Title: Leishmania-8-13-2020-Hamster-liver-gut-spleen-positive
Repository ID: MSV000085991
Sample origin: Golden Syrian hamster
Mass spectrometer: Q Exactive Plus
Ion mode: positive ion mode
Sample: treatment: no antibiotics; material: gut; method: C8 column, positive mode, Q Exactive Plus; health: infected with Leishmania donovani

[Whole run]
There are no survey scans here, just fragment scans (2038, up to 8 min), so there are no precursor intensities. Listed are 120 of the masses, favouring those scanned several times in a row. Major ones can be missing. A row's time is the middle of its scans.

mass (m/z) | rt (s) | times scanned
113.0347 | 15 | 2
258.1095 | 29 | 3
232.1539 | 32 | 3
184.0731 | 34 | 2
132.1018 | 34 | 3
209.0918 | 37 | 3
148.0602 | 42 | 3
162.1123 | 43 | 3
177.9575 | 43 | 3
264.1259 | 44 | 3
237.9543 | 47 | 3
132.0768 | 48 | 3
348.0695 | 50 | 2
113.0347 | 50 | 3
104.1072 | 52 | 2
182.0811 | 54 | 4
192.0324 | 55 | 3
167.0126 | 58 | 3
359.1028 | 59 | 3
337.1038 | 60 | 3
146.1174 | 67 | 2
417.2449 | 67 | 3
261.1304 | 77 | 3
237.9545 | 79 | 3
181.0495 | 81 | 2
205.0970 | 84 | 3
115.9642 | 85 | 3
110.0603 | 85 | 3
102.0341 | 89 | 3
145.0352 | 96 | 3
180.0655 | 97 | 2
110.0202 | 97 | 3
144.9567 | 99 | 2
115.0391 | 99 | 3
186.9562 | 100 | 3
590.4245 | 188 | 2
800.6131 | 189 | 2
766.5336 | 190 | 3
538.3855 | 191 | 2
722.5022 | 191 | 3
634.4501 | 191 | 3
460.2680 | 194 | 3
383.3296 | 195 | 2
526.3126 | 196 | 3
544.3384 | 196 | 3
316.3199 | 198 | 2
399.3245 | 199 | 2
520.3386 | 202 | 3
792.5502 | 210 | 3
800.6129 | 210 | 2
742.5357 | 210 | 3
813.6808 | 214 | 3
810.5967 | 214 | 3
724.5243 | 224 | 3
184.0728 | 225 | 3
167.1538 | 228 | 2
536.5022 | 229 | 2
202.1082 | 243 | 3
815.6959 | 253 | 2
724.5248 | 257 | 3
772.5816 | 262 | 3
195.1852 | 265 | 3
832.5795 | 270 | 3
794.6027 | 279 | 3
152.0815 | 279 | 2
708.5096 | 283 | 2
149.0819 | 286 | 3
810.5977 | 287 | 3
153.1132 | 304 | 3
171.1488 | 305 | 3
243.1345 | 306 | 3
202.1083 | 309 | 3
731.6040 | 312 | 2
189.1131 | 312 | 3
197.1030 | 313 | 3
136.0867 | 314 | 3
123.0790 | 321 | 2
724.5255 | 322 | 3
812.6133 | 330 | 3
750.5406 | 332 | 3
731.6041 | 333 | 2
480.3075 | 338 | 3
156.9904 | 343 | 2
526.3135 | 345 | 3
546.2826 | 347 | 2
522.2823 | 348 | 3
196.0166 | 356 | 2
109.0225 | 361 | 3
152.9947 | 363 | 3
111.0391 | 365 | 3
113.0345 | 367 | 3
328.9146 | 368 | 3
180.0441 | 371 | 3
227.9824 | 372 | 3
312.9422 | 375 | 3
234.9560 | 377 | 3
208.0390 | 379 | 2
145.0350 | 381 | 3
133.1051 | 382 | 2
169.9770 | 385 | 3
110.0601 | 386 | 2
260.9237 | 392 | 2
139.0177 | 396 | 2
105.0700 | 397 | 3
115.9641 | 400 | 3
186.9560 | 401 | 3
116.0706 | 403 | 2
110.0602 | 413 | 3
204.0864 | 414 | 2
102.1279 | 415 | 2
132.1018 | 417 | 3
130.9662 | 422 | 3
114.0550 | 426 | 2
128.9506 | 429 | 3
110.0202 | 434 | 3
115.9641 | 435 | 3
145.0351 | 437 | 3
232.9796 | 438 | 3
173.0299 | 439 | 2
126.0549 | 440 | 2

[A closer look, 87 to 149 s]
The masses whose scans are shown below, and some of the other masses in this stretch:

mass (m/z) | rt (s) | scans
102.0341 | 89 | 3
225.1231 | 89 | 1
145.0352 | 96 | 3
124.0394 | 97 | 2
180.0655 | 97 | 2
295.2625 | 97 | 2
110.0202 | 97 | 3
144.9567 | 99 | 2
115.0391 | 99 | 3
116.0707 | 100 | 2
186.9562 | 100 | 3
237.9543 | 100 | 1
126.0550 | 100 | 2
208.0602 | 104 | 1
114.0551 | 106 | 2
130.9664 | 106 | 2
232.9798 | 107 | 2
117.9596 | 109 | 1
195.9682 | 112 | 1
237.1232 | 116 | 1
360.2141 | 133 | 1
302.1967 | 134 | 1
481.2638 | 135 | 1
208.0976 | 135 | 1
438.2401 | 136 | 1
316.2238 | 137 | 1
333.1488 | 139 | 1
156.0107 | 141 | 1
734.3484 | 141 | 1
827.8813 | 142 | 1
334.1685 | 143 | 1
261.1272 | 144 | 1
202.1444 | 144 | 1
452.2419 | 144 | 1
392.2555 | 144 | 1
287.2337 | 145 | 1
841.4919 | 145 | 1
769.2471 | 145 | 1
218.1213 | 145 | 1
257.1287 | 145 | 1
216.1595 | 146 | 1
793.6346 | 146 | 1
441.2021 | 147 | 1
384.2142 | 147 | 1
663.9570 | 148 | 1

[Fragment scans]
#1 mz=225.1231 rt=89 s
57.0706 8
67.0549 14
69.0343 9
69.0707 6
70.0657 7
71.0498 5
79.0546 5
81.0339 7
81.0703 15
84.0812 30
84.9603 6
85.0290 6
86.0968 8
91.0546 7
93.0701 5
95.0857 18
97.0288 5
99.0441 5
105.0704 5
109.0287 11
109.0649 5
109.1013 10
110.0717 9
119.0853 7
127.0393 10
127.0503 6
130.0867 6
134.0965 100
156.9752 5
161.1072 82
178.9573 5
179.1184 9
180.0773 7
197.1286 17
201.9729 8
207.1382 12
Ion formula C11H17N2O3+; adduct and structure open.
Peaks: 57.0706 C4H9+; 67.0549 C5H7+; 69.0343 C4H5O+; 69.0707 C5H9+; 70.0657 C4H8N+; 71.0498 C4H7O+; 79.0546 C6H7+; 81.0339 C5H5O+; 81.0703 C6H9+; 84.0812 C5H10N+; 85.0290 C4H5O2+; 86.0968 C5H12N+; 91.0546 C7H7+; 93.0701 C7H9+; 95.0857 C7H11+; 97.0288 C5H5O2+; 99.0441 C5H7O2+; 105.0704 C8H9+; 109.0287 C6H5O2+; 109.0649 C7H9O+; 109.1013 C8H13+; 119.0853 C9H11+; 127.0393 C6H7O3+ (loss of C5H10N2); 127.0503 C5H7N2O2+ (loss of C6H10O); 130.0867 C6H12NO2+ (loss of C5H5NO); 134.0965 C9H12N+ (loss of C2H5NO3); 161.1072 C10H13N2+ (loss of CH2O2 + H2O); 179.1184 C10H15N2O+ (loss of CH2O2); 197.1286 C10H17N2O2+ (loss of CO)

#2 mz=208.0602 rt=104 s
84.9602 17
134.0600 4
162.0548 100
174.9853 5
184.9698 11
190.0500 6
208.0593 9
Ion C10H10NO4+, likely [M+H]+ of C10H9NO4; structure open.
Chance of each structure for C10H9NO4 [M+H]+: 2-(6-hydroxy-2-oxo-1,3-dihydroindol-3-yl)acetic acid, O=C(O)CC1C(=O)Nc2cc(O)ccc21 (0.15); 2-(5-hydroxy-2-oxo-1,3-dihydroindol-3-yl)acetic acid, O=C(O)CC1C(=O)Nc2ccc(O)cc21 (in silico) (0.07); 2-(7-hydroxy-2-oxo-1,3-dihydroindol-3-yl)acetic acid, O=C(O)CC1C(=O)Nc2c(O)cccc21 (0.04); not listed (0.74)
Peaks: 134.0600 C8H8NO+ (loss of C2H2O3); 162.0548 C9H8NO2+ (loss of CH2O2); 190.0500 C10H8NO3+ (loss of H2O); 208.0593 C10H10NO4+ precursor

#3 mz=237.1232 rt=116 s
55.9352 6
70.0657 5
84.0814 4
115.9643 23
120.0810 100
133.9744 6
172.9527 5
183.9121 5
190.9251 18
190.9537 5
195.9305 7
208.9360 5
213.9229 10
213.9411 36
Ion C12H17N2O3+, likely [M+H]+ of C12H16N2O3; structure open. Class: Carboxylic acids and derivatives.
Peaks: 70.0657 C4H8N+; 84.0814 C5H10N+; 120.0810 C8H10N+

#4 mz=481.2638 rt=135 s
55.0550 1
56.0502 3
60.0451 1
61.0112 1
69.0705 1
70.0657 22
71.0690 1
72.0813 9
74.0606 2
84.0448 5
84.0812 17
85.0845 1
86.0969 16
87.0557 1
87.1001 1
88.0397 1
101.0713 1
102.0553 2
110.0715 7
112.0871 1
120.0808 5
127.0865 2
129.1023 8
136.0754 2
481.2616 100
Fragments with one fitting formula: 120.0808 C8H10N+, 110.0715 C5H8N3+, 102.0553 C4H8NO2+, 88.0397 C3H6NO2+, 86.0969 C5H12N+, 84.0812 C5H10N+, 84.0448 C4H6NO+, 74.0606 C3H8NO+, 72.0813 C4H10N+, 70.0657 C4H8N+, 60.0451 C2H6NO+, 56.0502 C3H6N+.

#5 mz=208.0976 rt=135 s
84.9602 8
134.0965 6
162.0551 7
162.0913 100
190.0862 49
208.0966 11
Ion C11H14NO3+, likely [M+H]+ of C11H13NO3; structure open.
Peaks: 134.0965 C9H12N+ (loss of C2H2O3); 162.0551 C9H8NO2+ (loss of C2H6O); 162.0913 C10H12NO+ (loss of CH2O2); 190.0862 C11H12NO2+ (loss of H2O); 208.0966 C11H14NO3+ precursor

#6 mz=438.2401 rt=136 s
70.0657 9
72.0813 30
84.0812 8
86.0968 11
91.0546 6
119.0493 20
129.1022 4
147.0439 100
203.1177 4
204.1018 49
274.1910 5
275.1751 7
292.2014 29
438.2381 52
Tentatively Dicoumaroyl Spermidine, O=C(C=Cc1ccc(O)cc1)NCCCCNCCCNC(=O)C=Cc1ccc(O)cc1 (C25H31N3O4, [M+H]+).
Chance of each structure for C25H31N3O4 [M+H]+: Dicoumaroyl Spermidine, O=C(C=Cc1ccc(O)cc1)NCCCCNCCCNC(=O)C=Cc1ccc(O)cc1 (0.53); O=C1CC(c2ccc(O)cc2)NCCCN(C(=O)C=Cc2ccc(O)cc2)CCCCN1 (0.09); O=C1CC(c2ccc(O)cc2)NCCCCN(C(=O)C=Cc2ccc(O)cc2)CCCN1 (in silico) (0.03); not listed (0.35)
Peaks: 70.0657 C4H8N+; 72.0813 C4H10N+; 84.0812 C5H10N+; 86.0968 C5H12N+; 91.0546 C7H7+; 119.0493 C8H7O+; 129.1022 C6H13N2O+; 147.0439 C9H7O2+; 203.1177 C12H15N2O+; 204.1018 C12H14NO2+; 274.1910 C16H24N3O+; 275.1751 C16H23N2O2+; 292.2014 C16H26N3O2+; 438.2381 C25H32N3O4+ precursor

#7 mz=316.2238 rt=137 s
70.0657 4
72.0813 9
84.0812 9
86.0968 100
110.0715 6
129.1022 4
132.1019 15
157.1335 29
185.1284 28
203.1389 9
Ion C15H30N3O4+, likely [M+H]+ of C15H29N3O4; structure open.
Chance of each structure for C15H29N3O4 [M+H]+: Leu-Ala-Leu, CC(C)CC(N)C(=O)NC(C)C(=O)NC(CC(C)C)C(=O)O (0.13); not listed (0.87)
Peaks: 70.0657 C4H8N+; 72.0813 C4H10N+; 84.0812 C5H10N+; 86.0968 C5H12N+; 110.0715 C5H8N3+; 129.1022 C6H13N2O+; 132.1019 C6H14NO2+; 157.1335 C8H17N2O+; 185.1284 C9H17N2O2+; 203.1389 C9H19N2O3+

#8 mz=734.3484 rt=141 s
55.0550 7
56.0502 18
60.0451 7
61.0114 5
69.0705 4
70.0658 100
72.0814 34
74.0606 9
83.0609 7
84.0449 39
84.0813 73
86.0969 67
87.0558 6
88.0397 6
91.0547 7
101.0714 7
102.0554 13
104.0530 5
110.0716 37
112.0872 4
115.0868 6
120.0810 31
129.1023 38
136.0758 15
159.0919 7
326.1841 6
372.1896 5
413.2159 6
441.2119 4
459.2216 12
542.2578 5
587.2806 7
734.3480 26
Fragments with one fitting formula: 159.0919 C10H11N2+, 120.0810 C8H10N+, 115.0868 C5H11N2O+, 102.0554 C4H8NO2+, 101.0714 C4H9N2O+, 91.0547 C7H7+, 88.0397 C3H6NO2+, 87.0558 C3H7N2O+, 86.0969 C5H12N+, 84.0813 C5H10N+, 84.0449 C4H6NO+, 83.0609 C4H7N2+, 74.0606 C3H8NO+, 72.0814 C4H10N+, 70.0658 C4H8N+, 60.0451 C2H6NO+, 56.0502 C3H6N+, 55.0550 C4H7+.

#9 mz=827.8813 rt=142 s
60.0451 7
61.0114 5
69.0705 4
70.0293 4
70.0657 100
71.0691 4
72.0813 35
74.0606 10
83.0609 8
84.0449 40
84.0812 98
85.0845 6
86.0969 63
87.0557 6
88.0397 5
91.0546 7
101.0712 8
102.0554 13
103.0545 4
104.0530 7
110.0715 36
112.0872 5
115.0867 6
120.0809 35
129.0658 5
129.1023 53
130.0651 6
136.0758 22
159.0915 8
Fragments with one fitting formula: 159.0915 C10H11N2+, 130.0651 C9H8N+, 120.0809 C8H10N+, 115.0867 C5H11N2O+, 110.0715 C5H8N3+, 102.0554 C4H8NO2+, 101.0712 C4H9N2O+, 91.0546 C7H7+, 87.0557 C3H7N2O+, 86.0969 C5H12N+, 84.0812 C5H10N+, 84.0449 C4H6NO+, 83.0609 C4H7N2+, 74.0606 C3H8NO+, 72.0813 C4H10N+, 70.0657 C4H8N+, 60.0451 C2H6NO+.

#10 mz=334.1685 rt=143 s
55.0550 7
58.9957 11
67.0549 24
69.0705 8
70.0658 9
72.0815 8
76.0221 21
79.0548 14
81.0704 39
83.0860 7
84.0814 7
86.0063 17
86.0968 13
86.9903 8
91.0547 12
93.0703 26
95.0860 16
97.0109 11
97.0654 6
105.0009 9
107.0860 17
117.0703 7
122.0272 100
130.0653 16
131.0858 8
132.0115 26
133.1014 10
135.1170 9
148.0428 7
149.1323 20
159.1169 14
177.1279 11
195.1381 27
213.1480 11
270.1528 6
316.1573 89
Ion C15H28NO5S+, likely [M+H]+ of C15H27NO5S; structure open. Class: Carboxylic acids and derivatives.
Chance of each structure for C15H27NO5S [M+H]+: O=C(O)CCCCCCCCCCC(=O)NC(CS)C(=O)O (in silico) (0.13); not listed (0.87)
Peaks: 55.0550 C4H7+; 58.9957 C2H3S+; 67.0549 C5H7+; 69.0705 C5H9+; 70.0658 C4H8N+; 72.0815 C4H10N+; 76.0221 C2H6NS+; 79.0548 C6H7+; 81.0704 C6H9+; 83.0860 C6H11+; 84.0814 C5H10N+; 86.0063 C3H4NS+; 86.0968 C5H12N+; 86.9903 C3H3OS+; 91.0547 C7H7+; 93.0703 C7H9+; 95.0860 C7H11+; 97.0109 C5H5S+; 97.0654 C6H9O+; 105.0009 C3H5O2S+; 107.0860 C8H11+; 117.0703 C9H9+; 122.0272 C3H8NO2S+; 130.0653 C9H8N+; 131.0858 C10H11+; 132.0115 C4H6NO2S+; 133.1014 C10H13+; 135.1170 C10H15+; 148.0428 C5H10NO2S+; 149.1323 C11H17+; 159.1169 C12H15+; 177.1279 C12H17O+; 195.1381 C12H19O2+; 213.1480 C12H21O3+; 270.1528 C14H24NO2S+ (loss of CH2O2 + H2O); 316.1573 C15H26NO4S+ (loss of H2O)

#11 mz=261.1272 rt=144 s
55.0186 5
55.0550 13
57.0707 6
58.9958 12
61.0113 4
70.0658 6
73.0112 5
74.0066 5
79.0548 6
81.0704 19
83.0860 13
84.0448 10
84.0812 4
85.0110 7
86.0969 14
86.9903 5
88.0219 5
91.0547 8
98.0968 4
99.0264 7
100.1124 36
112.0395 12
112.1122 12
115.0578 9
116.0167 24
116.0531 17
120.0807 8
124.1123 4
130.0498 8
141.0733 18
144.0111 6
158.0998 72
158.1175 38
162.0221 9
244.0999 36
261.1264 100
Tentatively 2-[(2-pentyl-1,3-thiazolidine-4-carbonyl)amino]acetic acid, CCCCCC1NC(C(=O)NCC(=O)O)CS1 or a related isomer (C11H20N2O3S, [M+H]+). Class: Carboxylic acids and derivatives.
Peaks: 55.0186 C3H3O+; 55.0550 C4H7+; 57.0707 C4H9+; 58.9958 C2H3S+; 61.0113 C2H5S+; 70.0658 C4H8N+; 73.0112 C3H5S+; 74.0066 C2H4NS+; 79.0548 C6H7+; 81.0704 C6H9+; 83.0860 C6H11+; 84.0448 C4H6NO+; 84.0812 C5H10N+; 85.0110 C4H5S+; 86.0969 C5H12N+; 86.9903 C3H3OS+; 88.0219 C3H6NS+; 91.0547 C7H7+; 98.0968 C6H12N+; 99.0264 C5H7S+; 100.1124 C6H14N+; 112.0395 C5H6NO2+; 112.1122 C7H14N+; 115.0578 C6H11S+; 116.0167 C4H6NOS+; 116.0531 C5H10NS+; 120.0807 C8H10N+; 124.1123 C8H14N+; 130.0498 C5H8NO3+; 141.0733 C8H13S+; 144.0111 C5H6NO2S+; 158.0998 C8H16NS+; 158.1175 C8H16NO2+; 162.0221 C5H8NO3S+ (loss of C6H13N); 244.0999 C11H18NO3S+ (loss of NH3); 261.1264 C11H21N2O3S+ precursor

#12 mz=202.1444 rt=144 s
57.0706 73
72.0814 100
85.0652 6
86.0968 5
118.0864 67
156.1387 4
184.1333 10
Ion C10H20NO3+, likely [M+H]+ of C10H19NO3; structure open. Class: Carboxylic acids and derivatives.
Chance of each structure for C10H19NO3 [M+H]+: 3-methyl-2-(2-methylbutanoylamino)butanoic acid, CCC(C)C(=O)NC(C(=O)O)C(C)C (in silico) (0.07); CC(C)CC(=O)NC(C(=O)O)C(C)C (0.04); not listed (0.89)
Peaks: 57.0706 C4H9+; 72.0814 C4H10N+; 85.0652 C5H9O+; 86.0968 C5H12N+; 118.0864 C5H12NO2+ (loss of C5H8O); 156.1387 C9H18NO+ (loss of CH2O2); 184.1333 C10H18NO2+ (loss of H2O)

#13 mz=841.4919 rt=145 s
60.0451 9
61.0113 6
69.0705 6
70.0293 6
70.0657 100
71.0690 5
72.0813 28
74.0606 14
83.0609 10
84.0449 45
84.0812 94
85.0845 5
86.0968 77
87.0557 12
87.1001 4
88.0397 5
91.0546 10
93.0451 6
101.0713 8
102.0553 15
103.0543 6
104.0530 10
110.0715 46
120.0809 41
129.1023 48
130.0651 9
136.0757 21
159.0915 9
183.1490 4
Fragments with one fitting formula: 159.0915 C10H11N2+, 130.0651 C9H8N+, 120.0809 C8H10N+, 110.0715 C5H8N3+, 103.0543 C8H7+, 102.0553 C4H8NO2+, 101.0713 C4H9N2O+, 93.0451 C5H5N2+, 91.0546 C7H7+, 88.0397 C3H6NO2+, 87.0557 C3H7N2O+, 86.0968 C5H12N+, 84.0812 C5H10N+, 84.0449 C4H6NO+, 83.0609 C4H7N2+, 74.0606 C3H8NO+, 72.0813 C4H10N+, 70.0657 C4H8N+, 70.0293 C3H4NO+, 69.0705 C5H9+, 60.0451 C2H6NO+.

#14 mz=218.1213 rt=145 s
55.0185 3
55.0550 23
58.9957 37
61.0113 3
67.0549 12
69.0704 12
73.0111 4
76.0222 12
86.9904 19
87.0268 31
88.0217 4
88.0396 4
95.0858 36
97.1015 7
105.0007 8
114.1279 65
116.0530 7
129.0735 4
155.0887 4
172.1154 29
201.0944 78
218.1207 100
Ion C10H20NO2S+, likely [M+H]+ of C10H19NO2S; structure open. Class: Carboxylic acids and derivatives.
Chance of each structure for C10H19NO2S [M+H]+: 2-hexyl-1,3-thiazolidine-4-carboxylic acid, CCCCCCC1NC(C(=O)O)CS1 (0.38); not listed (0.62)
Peaks: 55.0185 C3H3O+; 55.0550 C4H7+; 58.9957 C2H3S+; 61.0113 C2H5S+; 67.0549 C5H7+; 69.0704 C5H9+; 73.0111 C3H5S+; 76.0222 C2H6NS+; 86.9904 C3H3OS+; 87.0268 C4H7S+; 88.0217 C3H6NS+; 88.0396 C3H6NO2+; 95.0858 C7H11+; 97.1015 C7H13+; 105.0007 C3H5O2S+; 114.1279 C7H16N+; 116.0530 C5H10NS+; 129.0735 C7H13S+ (loss of C3H7NO2); 155.0887 C9H15S+ (loss of CH5NO2); 172.1154 C9H18NS+ (loss of CH2O2); 201.0944 C10H17O2S+ (loss of NH3); 218.1207 C10H20NO2S+ precursor

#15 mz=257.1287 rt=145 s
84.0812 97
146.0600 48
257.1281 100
Ion formula C15H17N2O2+; adduct and structure open.
Peaks: 84.0812 C5H10N+; 146.0600 C9H8NO+; 257.1281 C15H17N2O2+ precursor

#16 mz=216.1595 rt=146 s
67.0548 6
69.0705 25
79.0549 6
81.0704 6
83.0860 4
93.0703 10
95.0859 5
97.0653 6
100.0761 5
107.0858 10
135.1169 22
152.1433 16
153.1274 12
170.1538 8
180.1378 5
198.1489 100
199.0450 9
Ion C11H22NO3+, likely [M+H]+ of C11H21NO3; structure open.
Peaks: 67.0548 C5H7+; 69.0705 C5H9+; 79.0549 C6H7+; 81.0704 C6H9+; 83.0860 C6H11+; 93.0703 C7H9+; 95.0859 C7H11+; 97.0653 C6H9O+; 100.0761 C5H10NO+; 107.0858 C8H11+; 135.1169 C10H15+; 152.1433 C10H18N+ (loss of CH2O2 + H2O); 153.1274 C10H17O+ (loss of CH5NO2); 170.1538 C10H20NO+ (loss of CH2O2); 180.1378 C11H18NO+ (loss of 2 H2O); 198.1489 C11H20NO2+ (loss of H2O)

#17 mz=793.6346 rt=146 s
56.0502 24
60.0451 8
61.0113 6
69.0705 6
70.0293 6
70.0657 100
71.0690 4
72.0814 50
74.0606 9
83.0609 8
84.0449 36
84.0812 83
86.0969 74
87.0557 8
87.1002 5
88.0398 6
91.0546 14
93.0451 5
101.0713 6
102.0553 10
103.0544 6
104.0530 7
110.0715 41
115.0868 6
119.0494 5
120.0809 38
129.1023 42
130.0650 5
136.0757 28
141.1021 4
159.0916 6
Fragments with one fitting formula: 159.0916 C10H11N2+, 130.0650 C9H8N+, 120.0809 C8H10N+, 115.0868 C5H11N2O+, 110.0715 C5H8N3+, 103.0544 C8H7+, 102.0553 C4H8NO2+, 101.0713 C4H9N2O+, 91.0546 C7H7+, 88.0398 C3H6NO2+, 87.0557 C3H7N2O+, 86.0969 C5H12N+, 84.0812 C5H10N+, 84.0449 C4H6NO+, 83.0609 C4H7N2+, 74.0606 C3H8NO+, 72.0814 C4H10N+, 70.0657 C4H8N+, 70.0293 C3H4NO+, 69.0705 C5H9+, 60.0451 C2H6NO+, 56.0502 C3H6N+.

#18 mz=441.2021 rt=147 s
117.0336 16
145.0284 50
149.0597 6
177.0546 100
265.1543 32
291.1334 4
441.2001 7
Tentative: Diferuloyl putrescine (C24H28N2O6, [M+H]+), COc1cc(C=CC(=O)NCCCCNC(=O)C=Cc2ccc(O)c(OC)c2)ccc1O, or a close isomer. (Benzenoids / Phenols).
Peaks: 117.0336 C8H5O+; 145.0284 C9H5O2+; 149.0597 C9H9O2+; 177.0546 C10H9O3+; 265.1543 C14H21N2O3+; 291.1334 C15H19N2O4+; 441.2001 C24H29N2O6+ precursor

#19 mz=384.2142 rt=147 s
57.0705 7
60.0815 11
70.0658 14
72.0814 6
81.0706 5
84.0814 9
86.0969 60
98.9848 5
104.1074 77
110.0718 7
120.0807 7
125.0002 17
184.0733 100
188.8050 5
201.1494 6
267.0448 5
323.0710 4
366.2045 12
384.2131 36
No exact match. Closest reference: LPC 14:0 ([M]+ 468.3085), shifted by -84.0939 (-C6H12). Ion formula C16H35NO7P+. Most simply C6H12 fewer (shorter chain), position undetermined. The formula is firmer than the structure.
Peaks: 57.0705 C4H9+; 60.0815 C3H10N+; 70.0658 C4H8N+; 86.0969 C5H12N+; 98.9848 H4O4P+; 104.1074 C5H14NO+; 125.0002 C2H6O4P+; 184.0733 C5H15NO4P+; 201.1494 C11H21O3+; 366.2045 C16H33NO6P+ (loss of H2O); 384.2131 C16H35NO7P+ precursor

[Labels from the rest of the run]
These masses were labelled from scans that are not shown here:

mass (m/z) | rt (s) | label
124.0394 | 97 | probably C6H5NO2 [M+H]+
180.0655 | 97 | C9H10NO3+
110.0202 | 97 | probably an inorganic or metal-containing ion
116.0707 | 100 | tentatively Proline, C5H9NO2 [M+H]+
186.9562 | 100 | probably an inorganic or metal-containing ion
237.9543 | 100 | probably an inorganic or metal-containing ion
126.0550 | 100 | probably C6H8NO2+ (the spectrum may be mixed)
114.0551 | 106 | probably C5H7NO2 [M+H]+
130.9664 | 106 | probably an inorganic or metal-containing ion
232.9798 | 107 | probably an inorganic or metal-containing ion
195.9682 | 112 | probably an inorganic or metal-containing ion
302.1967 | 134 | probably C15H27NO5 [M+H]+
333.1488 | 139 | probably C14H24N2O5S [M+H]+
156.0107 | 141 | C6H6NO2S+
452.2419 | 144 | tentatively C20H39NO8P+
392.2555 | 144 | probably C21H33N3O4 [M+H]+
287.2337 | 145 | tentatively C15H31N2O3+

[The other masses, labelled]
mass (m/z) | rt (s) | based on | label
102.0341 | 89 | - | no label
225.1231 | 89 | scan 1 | C11H17N2O3+
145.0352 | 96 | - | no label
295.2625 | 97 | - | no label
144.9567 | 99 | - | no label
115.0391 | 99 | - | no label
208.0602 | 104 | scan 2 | probably C10H9NO4 [M+H]+
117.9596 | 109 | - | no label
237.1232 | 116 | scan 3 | probably C12H16N2O3 [M+H]+
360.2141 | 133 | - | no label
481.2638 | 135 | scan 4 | no label
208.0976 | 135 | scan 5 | probably C11H13NO3 [M+H]+
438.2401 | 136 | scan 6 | tentatively Dicoumaroyl Spermidine, C25H31N3O4 [M+H]+
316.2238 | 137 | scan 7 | probably C15H29N3O4 [M+H]+
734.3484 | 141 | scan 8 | no label
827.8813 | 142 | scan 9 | no label
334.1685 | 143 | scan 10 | probably C15H27NO5S [M+H]+
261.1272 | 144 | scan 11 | tentatively 2-[(2-pentyl-1,3-thiazolidine-4-carbonyl)amino]acetic acid or an isomer, C11H20N2O3S [M+H]+
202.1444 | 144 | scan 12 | probably C10H19NO3 [M+H]+
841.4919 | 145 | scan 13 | no label
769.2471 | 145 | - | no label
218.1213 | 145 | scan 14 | probably C10H19NO2S [M+H]+
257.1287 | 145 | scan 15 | C15H17N2O2+
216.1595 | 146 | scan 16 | probably C11H21NO3 [M+H]+
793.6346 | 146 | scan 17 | no label
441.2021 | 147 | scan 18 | tentatively Diferuloyl putrescine or an isomer, C24H28N2O6 [M+H]+
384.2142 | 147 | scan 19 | C16H35NO7P+
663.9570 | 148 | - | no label